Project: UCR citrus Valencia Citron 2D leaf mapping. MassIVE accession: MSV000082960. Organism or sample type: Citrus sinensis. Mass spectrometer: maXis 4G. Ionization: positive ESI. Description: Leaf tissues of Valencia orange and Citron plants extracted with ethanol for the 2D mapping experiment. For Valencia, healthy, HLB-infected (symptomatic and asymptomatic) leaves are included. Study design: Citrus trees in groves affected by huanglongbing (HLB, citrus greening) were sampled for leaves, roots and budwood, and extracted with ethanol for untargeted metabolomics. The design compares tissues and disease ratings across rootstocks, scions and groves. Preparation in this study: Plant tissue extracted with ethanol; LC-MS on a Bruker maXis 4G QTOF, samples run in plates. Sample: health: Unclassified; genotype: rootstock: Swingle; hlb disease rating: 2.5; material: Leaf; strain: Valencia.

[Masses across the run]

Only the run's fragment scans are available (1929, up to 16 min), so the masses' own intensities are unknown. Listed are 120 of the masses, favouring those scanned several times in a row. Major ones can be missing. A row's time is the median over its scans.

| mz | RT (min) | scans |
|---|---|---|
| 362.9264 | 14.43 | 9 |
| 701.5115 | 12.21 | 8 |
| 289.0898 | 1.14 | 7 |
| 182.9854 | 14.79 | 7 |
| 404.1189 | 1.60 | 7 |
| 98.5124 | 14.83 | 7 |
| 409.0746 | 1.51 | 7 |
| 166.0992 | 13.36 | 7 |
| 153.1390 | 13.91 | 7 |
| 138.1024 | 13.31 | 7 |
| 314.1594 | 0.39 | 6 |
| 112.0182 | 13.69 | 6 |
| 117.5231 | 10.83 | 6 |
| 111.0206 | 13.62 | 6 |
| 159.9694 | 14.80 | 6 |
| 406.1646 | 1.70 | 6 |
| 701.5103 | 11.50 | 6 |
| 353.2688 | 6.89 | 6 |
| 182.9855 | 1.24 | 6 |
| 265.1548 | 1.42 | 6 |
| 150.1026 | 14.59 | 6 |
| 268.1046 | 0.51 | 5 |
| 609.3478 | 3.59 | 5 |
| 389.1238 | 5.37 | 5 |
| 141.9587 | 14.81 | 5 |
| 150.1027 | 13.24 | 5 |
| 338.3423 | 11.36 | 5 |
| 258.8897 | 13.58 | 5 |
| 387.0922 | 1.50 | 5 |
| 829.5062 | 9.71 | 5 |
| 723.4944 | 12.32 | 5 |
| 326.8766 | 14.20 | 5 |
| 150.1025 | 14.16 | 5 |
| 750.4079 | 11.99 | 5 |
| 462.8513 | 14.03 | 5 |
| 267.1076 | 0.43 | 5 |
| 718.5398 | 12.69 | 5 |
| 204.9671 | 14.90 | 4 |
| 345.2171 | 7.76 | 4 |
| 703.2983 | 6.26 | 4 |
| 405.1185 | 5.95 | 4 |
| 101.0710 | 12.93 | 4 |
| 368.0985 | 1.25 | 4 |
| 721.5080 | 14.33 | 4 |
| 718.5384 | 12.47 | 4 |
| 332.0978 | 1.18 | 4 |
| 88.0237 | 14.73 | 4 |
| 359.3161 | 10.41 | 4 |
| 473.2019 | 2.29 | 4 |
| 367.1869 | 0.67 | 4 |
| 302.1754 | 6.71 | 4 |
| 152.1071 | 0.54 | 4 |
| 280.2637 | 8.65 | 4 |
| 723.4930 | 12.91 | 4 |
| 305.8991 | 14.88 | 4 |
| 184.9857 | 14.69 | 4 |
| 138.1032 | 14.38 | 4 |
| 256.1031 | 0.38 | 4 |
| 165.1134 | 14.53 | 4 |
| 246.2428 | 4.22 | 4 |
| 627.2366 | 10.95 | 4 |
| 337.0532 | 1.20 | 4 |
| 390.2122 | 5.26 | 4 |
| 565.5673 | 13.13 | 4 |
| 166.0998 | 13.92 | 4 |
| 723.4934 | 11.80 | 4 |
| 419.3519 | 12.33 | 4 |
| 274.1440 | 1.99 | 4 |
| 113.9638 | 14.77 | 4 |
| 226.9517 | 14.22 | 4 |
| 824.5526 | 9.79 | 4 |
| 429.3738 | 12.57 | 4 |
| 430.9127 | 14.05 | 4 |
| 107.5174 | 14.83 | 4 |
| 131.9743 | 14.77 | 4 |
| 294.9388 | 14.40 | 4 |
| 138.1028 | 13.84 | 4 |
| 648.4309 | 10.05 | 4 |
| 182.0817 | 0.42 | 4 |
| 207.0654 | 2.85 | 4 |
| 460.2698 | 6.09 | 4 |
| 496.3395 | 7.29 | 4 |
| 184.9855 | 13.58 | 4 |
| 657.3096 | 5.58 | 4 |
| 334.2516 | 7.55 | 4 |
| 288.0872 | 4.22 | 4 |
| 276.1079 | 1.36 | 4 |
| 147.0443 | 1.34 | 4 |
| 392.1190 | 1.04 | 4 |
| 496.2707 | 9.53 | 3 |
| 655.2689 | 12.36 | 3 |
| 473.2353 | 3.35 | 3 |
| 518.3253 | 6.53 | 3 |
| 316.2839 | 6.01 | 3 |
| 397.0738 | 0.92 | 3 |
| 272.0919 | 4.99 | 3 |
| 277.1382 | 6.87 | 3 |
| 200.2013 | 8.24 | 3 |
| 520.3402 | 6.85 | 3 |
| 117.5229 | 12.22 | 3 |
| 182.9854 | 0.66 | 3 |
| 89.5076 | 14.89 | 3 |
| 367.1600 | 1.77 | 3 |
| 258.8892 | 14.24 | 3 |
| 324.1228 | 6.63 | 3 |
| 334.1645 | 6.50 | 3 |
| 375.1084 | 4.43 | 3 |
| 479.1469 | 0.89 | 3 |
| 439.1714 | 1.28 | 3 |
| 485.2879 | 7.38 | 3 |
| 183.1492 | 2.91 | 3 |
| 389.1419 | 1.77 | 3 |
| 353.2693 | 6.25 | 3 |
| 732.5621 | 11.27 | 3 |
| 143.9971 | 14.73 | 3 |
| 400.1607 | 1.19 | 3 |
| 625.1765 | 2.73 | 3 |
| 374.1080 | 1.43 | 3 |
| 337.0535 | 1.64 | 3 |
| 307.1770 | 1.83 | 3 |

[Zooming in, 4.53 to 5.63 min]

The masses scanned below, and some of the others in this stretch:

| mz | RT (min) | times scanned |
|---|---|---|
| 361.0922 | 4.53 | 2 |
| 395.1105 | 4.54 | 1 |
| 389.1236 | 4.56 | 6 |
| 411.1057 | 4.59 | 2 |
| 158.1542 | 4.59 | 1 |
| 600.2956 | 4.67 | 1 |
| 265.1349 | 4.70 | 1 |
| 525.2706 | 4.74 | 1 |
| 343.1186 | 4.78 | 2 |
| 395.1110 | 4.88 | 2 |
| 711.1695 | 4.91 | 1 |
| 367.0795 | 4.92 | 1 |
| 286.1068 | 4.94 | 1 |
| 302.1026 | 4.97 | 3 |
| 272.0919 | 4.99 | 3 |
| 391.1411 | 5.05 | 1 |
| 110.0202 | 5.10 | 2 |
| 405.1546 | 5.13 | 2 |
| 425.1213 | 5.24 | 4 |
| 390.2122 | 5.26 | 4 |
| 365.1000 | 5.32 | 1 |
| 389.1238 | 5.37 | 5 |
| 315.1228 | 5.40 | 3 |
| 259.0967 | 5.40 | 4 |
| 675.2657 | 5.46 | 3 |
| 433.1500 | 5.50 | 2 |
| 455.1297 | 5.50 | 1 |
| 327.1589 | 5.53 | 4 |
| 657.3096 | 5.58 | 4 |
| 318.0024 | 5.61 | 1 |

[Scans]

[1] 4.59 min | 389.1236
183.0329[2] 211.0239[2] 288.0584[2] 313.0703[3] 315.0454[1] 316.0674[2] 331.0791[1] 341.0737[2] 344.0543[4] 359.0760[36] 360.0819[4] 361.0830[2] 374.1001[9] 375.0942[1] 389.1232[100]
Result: C20H21O8+; most likely C20H20O8 as [M+H]+. No structure assigned.
Peak assignments:
389.1232 = C20H21O8+ precursor
374.1001 = C19H18O8+•
359.0760 = C18H15O8+
313.0703 = C17H13O6+
211.0239 = C9H7O6+

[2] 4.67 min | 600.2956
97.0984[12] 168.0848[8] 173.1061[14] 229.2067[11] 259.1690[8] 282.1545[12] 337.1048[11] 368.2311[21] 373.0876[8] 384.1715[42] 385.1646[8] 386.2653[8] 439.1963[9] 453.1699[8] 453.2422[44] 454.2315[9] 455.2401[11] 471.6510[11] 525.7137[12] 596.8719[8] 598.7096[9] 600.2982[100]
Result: No confident match or formula.

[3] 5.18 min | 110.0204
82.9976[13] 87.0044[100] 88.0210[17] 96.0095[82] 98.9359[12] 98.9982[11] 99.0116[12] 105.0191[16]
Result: Likely inorganic or metal-containing ion. A better scan would help confirm this.

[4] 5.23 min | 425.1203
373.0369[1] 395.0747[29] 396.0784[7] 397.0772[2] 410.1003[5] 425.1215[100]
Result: C21H22NaO8+; most likely C21H22O8 as [M+Na]+. No structure assigned. A better scan would help confirm this.
Peak assignments:
425.1215 = C21H22NaO8+ precursor
395.0747 = C19H16NaO8+

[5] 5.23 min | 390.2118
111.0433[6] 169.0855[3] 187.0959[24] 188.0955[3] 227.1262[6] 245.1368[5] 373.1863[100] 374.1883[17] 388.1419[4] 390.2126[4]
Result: C18H32NO8+; most likely C18H28O8 as [M+NH4]+. No structure assigned. A better scan would help confirm this.
Peak assignments:
390.2126 = C18H32NO8+ precursor
373.1863 = C18H29O8+
187.0959 = C9H15O4+
111.0433 = C6H7O2+

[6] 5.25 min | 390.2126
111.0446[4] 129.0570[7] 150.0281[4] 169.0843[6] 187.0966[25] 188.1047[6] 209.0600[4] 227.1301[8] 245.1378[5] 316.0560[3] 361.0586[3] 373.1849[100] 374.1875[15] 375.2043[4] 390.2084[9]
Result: C18H32NO8+; most likely C18H28O8 as [M+NH4]+. No structure assigned.
Candidates for C18H28O8 [M+NH4]+, with the chance of each:
O=C1CCCCC(=O)OCCCOC(=O)CCCCC(=O)OCCCO1 (in silico) (0.09)
CC1COC(=O)CCCCC(=O)OC(C)COC(=O)CCCCC(=O)O1 (in silico) (0.05)
CC1COC(=O)CCCCC(=O)OCC(C)OC(=O)CCCCC(=O)O1 (in silico) (0.03)
other (0.83)
Peak assignments:
390.2084 = C18H32NO8+ precursor
373.1849 = C18H29O8+
245.1378 = C12H21O5+
187.0966 = C9H15O4+
111.0446 = C6H7O2+

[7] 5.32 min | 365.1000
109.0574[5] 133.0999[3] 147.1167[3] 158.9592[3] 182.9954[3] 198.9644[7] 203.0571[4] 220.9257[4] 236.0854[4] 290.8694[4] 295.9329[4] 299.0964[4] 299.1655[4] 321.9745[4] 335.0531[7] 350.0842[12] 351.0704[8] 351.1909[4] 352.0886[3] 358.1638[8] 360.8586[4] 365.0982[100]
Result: Ion formula probably C19H18NaO6+.

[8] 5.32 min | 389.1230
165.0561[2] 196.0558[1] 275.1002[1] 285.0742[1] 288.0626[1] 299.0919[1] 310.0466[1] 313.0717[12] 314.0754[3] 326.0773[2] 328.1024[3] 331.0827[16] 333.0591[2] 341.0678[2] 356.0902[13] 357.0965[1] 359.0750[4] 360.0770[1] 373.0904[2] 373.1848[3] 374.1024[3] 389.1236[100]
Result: Artemetin, COc1ccc(-c2oc3cc(OC)c(OC)c(O)c3c(=O)c2OC)cc1OC or a close isomer (C20H20O8, [M+H]+).
Candidates for C20H20O8 [M+H]+, with the chance of each:
Artemetin, COc1ccc(-c2oc3cc(OC)c(OC)c(O)c3c(=O)c2OC)cc1OC (0.20)
other (0.80)
Peak assignments:
389.1236 = C20H21O8+ precursor
356.0902 = C19H16O7+•
341.0678 = C18H13O7+
331.0827 = C17H15O7+
313.0717 = C17H13O6+
299.0919 = C17H15O5+

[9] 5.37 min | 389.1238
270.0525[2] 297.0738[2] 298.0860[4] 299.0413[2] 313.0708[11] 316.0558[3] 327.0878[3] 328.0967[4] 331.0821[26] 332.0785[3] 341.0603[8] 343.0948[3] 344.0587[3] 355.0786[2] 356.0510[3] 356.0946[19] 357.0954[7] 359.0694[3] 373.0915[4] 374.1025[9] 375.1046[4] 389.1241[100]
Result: Tentatively Artemetin, COc1ccc(-c2oc3cc(OC)c(OC)c(O)c3c(=O)c2OC)cc1OC or a related isomer (C20H20O8, [M+H]+).

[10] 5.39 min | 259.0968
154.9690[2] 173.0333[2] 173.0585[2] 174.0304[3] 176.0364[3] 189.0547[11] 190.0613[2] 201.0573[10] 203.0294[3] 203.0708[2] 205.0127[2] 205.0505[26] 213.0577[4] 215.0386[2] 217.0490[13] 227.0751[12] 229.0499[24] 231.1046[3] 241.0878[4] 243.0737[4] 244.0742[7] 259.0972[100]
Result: The ion is C15H15O4+. A better scan would help confirm this.
Peak assignments:
259.0972 = C15H15O4+ precursor
244.0742 = C14H12O4+•
229.0499 = C13H9O4+
217.0490 = C12H9O4+
205.0505 = C11H9O4+
203.0708 = C12H11O3+
189.0547 = C11H9O3+

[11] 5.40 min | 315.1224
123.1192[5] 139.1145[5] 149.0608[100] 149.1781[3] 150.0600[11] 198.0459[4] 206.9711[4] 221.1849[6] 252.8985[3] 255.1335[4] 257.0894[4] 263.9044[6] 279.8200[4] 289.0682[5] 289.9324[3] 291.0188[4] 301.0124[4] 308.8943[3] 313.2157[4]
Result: Ion formula probably C18H19O5+.
Candidates for C18H18O5 [M+H]+, with the chance of each:
Diethylene glycol dibenzoate, O=C(OCCOCCOC(=O)c1ccccc1)c1ccccc1 (0.12)
other (0.88)
Peak assignments:
149.0608 = C9H9O2+

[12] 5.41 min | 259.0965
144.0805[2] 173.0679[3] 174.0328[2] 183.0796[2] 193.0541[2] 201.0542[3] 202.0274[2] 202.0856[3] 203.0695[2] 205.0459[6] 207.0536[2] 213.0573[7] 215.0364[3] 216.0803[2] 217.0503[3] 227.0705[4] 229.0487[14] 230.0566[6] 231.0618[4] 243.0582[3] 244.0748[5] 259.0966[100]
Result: The ion is C15H15O4+.

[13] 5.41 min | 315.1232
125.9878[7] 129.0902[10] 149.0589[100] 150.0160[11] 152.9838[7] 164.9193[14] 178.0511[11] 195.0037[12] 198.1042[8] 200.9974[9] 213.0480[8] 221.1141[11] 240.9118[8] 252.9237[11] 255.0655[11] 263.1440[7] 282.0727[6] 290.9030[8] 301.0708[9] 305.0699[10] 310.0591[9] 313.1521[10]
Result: Ion formula probably C18H19O5+. A better scan would help confirm this.

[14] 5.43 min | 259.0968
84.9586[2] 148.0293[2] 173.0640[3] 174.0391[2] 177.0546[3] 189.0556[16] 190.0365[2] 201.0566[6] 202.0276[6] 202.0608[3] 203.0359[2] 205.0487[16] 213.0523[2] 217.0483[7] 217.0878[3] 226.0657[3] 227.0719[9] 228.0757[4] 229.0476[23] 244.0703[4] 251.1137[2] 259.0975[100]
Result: The ion is C15H15O4+. A better scan would help confirm this.

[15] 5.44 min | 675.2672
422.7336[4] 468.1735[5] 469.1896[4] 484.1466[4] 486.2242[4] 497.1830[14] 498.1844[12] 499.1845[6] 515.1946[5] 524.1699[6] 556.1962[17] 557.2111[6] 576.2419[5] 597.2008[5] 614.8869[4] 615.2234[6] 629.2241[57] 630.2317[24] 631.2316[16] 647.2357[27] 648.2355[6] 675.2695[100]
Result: Neutral losses: C2H4 to 647.2357, C2H6O to 629.2241.

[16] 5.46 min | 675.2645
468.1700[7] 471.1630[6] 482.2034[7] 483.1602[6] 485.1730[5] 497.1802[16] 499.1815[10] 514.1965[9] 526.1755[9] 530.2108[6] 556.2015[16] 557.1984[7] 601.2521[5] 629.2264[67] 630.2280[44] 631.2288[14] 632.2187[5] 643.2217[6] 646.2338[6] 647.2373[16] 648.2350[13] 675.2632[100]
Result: Ion formula probably C39H39N4O5S+.
Peak assignments:
675.2632 = C39H39N4O5S+ precursor
630.2280 = C37H34N4O4S+•
601.2521 = C38H37N2O3S+
557.1984 = C37H25N4O2+
556.2015 = C38H26N3O2+
526.1755 = C33H24N3O4+
514.1965 = C33H28N3OS+
483.1602 = C33H23O4+
468.1700 = C31H22N3O2+

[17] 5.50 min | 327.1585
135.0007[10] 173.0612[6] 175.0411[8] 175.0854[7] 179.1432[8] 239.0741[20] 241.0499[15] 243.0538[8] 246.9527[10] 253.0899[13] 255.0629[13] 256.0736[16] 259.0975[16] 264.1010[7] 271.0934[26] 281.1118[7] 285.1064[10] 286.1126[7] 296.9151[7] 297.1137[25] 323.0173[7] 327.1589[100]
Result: The ion is C20H23O4+. A better scan would help confirm this.

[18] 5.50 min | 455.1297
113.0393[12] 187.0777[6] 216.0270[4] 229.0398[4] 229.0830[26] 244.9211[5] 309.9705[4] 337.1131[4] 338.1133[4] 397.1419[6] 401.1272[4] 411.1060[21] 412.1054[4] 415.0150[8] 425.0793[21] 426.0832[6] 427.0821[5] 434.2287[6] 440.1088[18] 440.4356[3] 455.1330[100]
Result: Ion formula probably C22H24NaO9+. A better scan would help confirm this.

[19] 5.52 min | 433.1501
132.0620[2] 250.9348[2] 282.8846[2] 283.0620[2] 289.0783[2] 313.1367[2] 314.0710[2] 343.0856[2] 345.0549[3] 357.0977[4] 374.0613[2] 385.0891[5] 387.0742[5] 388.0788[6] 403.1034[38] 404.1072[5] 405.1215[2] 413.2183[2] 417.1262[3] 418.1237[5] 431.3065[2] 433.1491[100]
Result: C22H25O9+; most likely C22H24O9 as [M+H]+. No structure assigned.
Candidates for C22H24O9 [M+H]+, with the chance of each:
Agecorynin C, COc1cc(OC)c(-c2cc(=O)c3c(OC)c(OC)c(OC)c(OC)c3o2)cc1OC (0.09)
Benthamitin, COc1cc(OC)c(-c2oc3cc(OC)c(OC)c(OC)c3c(=O)c2OC)cc1OC (0.03)
other (0.88)
Peak assignments:
433.1491 = C22H25O9+ precursor
403.1034 = C20H19O9+
357.0977 = C19H17O7+

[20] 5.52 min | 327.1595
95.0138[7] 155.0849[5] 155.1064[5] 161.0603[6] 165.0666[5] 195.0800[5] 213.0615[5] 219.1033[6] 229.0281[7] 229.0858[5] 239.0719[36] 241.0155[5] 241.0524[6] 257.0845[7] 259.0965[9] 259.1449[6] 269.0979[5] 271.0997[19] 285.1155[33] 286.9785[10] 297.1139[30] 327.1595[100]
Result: C20H23O4+; most likely C20H22O4 as [M+H]+. No structure assigned.

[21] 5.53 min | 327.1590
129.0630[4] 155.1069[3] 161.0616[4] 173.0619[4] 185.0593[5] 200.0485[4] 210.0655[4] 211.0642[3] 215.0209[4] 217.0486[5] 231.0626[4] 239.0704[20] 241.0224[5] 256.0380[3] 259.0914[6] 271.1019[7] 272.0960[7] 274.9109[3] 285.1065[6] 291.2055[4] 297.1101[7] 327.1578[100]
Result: C20H23O4+; most likely C20H22O4 as [M+H]+. No structure assigned.

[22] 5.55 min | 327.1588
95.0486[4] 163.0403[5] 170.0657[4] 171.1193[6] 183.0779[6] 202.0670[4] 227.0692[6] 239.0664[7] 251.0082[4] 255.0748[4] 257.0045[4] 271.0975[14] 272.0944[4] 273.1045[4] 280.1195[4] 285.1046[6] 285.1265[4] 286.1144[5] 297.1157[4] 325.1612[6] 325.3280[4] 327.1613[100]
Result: The ion is C20H23O4+. A better scan would help confirm this.

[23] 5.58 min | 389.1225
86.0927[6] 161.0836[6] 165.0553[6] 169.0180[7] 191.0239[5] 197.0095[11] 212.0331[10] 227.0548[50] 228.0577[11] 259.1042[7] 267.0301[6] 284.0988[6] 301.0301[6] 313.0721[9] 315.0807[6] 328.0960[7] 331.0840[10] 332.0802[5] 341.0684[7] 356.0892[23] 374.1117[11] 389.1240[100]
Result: Ion formula probably C20H21O8+.

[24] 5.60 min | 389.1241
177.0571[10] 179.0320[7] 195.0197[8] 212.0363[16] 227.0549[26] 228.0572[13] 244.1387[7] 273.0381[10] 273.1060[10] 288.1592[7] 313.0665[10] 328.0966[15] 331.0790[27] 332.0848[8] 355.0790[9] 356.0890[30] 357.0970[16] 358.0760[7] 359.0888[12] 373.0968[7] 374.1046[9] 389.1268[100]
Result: Neutral losses: CH4O to 357.0970.

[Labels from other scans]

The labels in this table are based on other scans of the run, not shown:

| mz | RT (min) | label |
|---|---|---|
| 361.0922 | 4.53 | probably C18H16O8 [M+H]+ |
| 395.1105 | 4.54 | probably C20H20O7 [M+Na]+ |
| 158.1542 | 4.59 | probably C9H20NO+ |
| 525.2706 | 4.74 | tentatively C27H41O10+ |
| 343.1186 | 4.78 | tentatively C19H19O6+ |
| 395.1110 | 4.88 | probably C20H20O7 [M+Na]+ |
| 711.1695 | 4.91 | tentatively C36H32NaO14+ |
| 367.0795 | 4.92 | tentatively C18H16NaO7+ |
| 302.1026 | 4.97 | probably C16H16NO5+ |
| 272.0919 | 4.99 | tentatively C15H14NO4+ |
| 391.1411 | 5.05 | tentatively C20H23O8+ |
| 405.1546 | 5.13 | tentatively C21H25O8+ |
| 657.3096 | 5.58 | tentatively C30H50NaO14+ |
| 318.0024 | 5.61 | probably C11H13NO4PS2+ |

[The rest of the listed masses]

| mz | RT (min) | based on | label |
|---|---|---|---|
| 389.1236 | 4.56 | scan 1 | probably C20H20O8 [M+H]+ |
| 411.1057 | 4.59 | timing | probably [M+Na]+ of the molecule that gives 389.1236 (C20H20O8) |
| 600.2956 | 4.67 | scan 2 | no label |
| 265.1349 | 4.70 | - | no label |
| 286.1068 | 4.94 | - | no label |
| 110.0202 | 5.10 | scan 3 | probably an inorganic or metal-containing ion |
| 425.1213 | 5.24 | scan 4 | probably C21H22O8 [M+Na]+ |
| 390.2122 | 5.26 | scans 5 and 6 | probably C18H28O8 [M+NH4]+ |
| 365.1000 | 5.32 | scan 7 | tentatively C19H18NaO6+ |
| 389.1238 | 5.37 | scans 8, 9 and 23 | Artemetin or an isomer, C20H20O8 [M+H]+ |
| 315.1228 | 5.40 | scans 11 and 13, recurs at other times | tentatively C18H19O5+ (perhaps background, or a peak's tail) |
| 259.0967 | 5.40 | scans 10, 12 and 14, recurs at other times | probably C15H15O4+ (perhaps background, or a peak's tail) |
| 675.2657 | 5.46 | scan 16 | tentatively C39H39N4O5S+ |
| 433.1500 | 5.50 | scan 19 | probably C22H24O9 [M+H]+ |
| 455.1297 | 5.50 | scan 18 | tentatively C22H24NaO9+ |
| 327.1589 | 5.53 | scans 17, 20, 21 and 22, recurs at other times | probably C20H22O4 [M+H]+ (perhaps background, or a peak's tail) |

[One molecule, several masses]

- At 4.56 min, 2 masses probably come from one molecule, C20H20O8: 389.1236 [M+H]+ and 411.1057 [M+Na]+.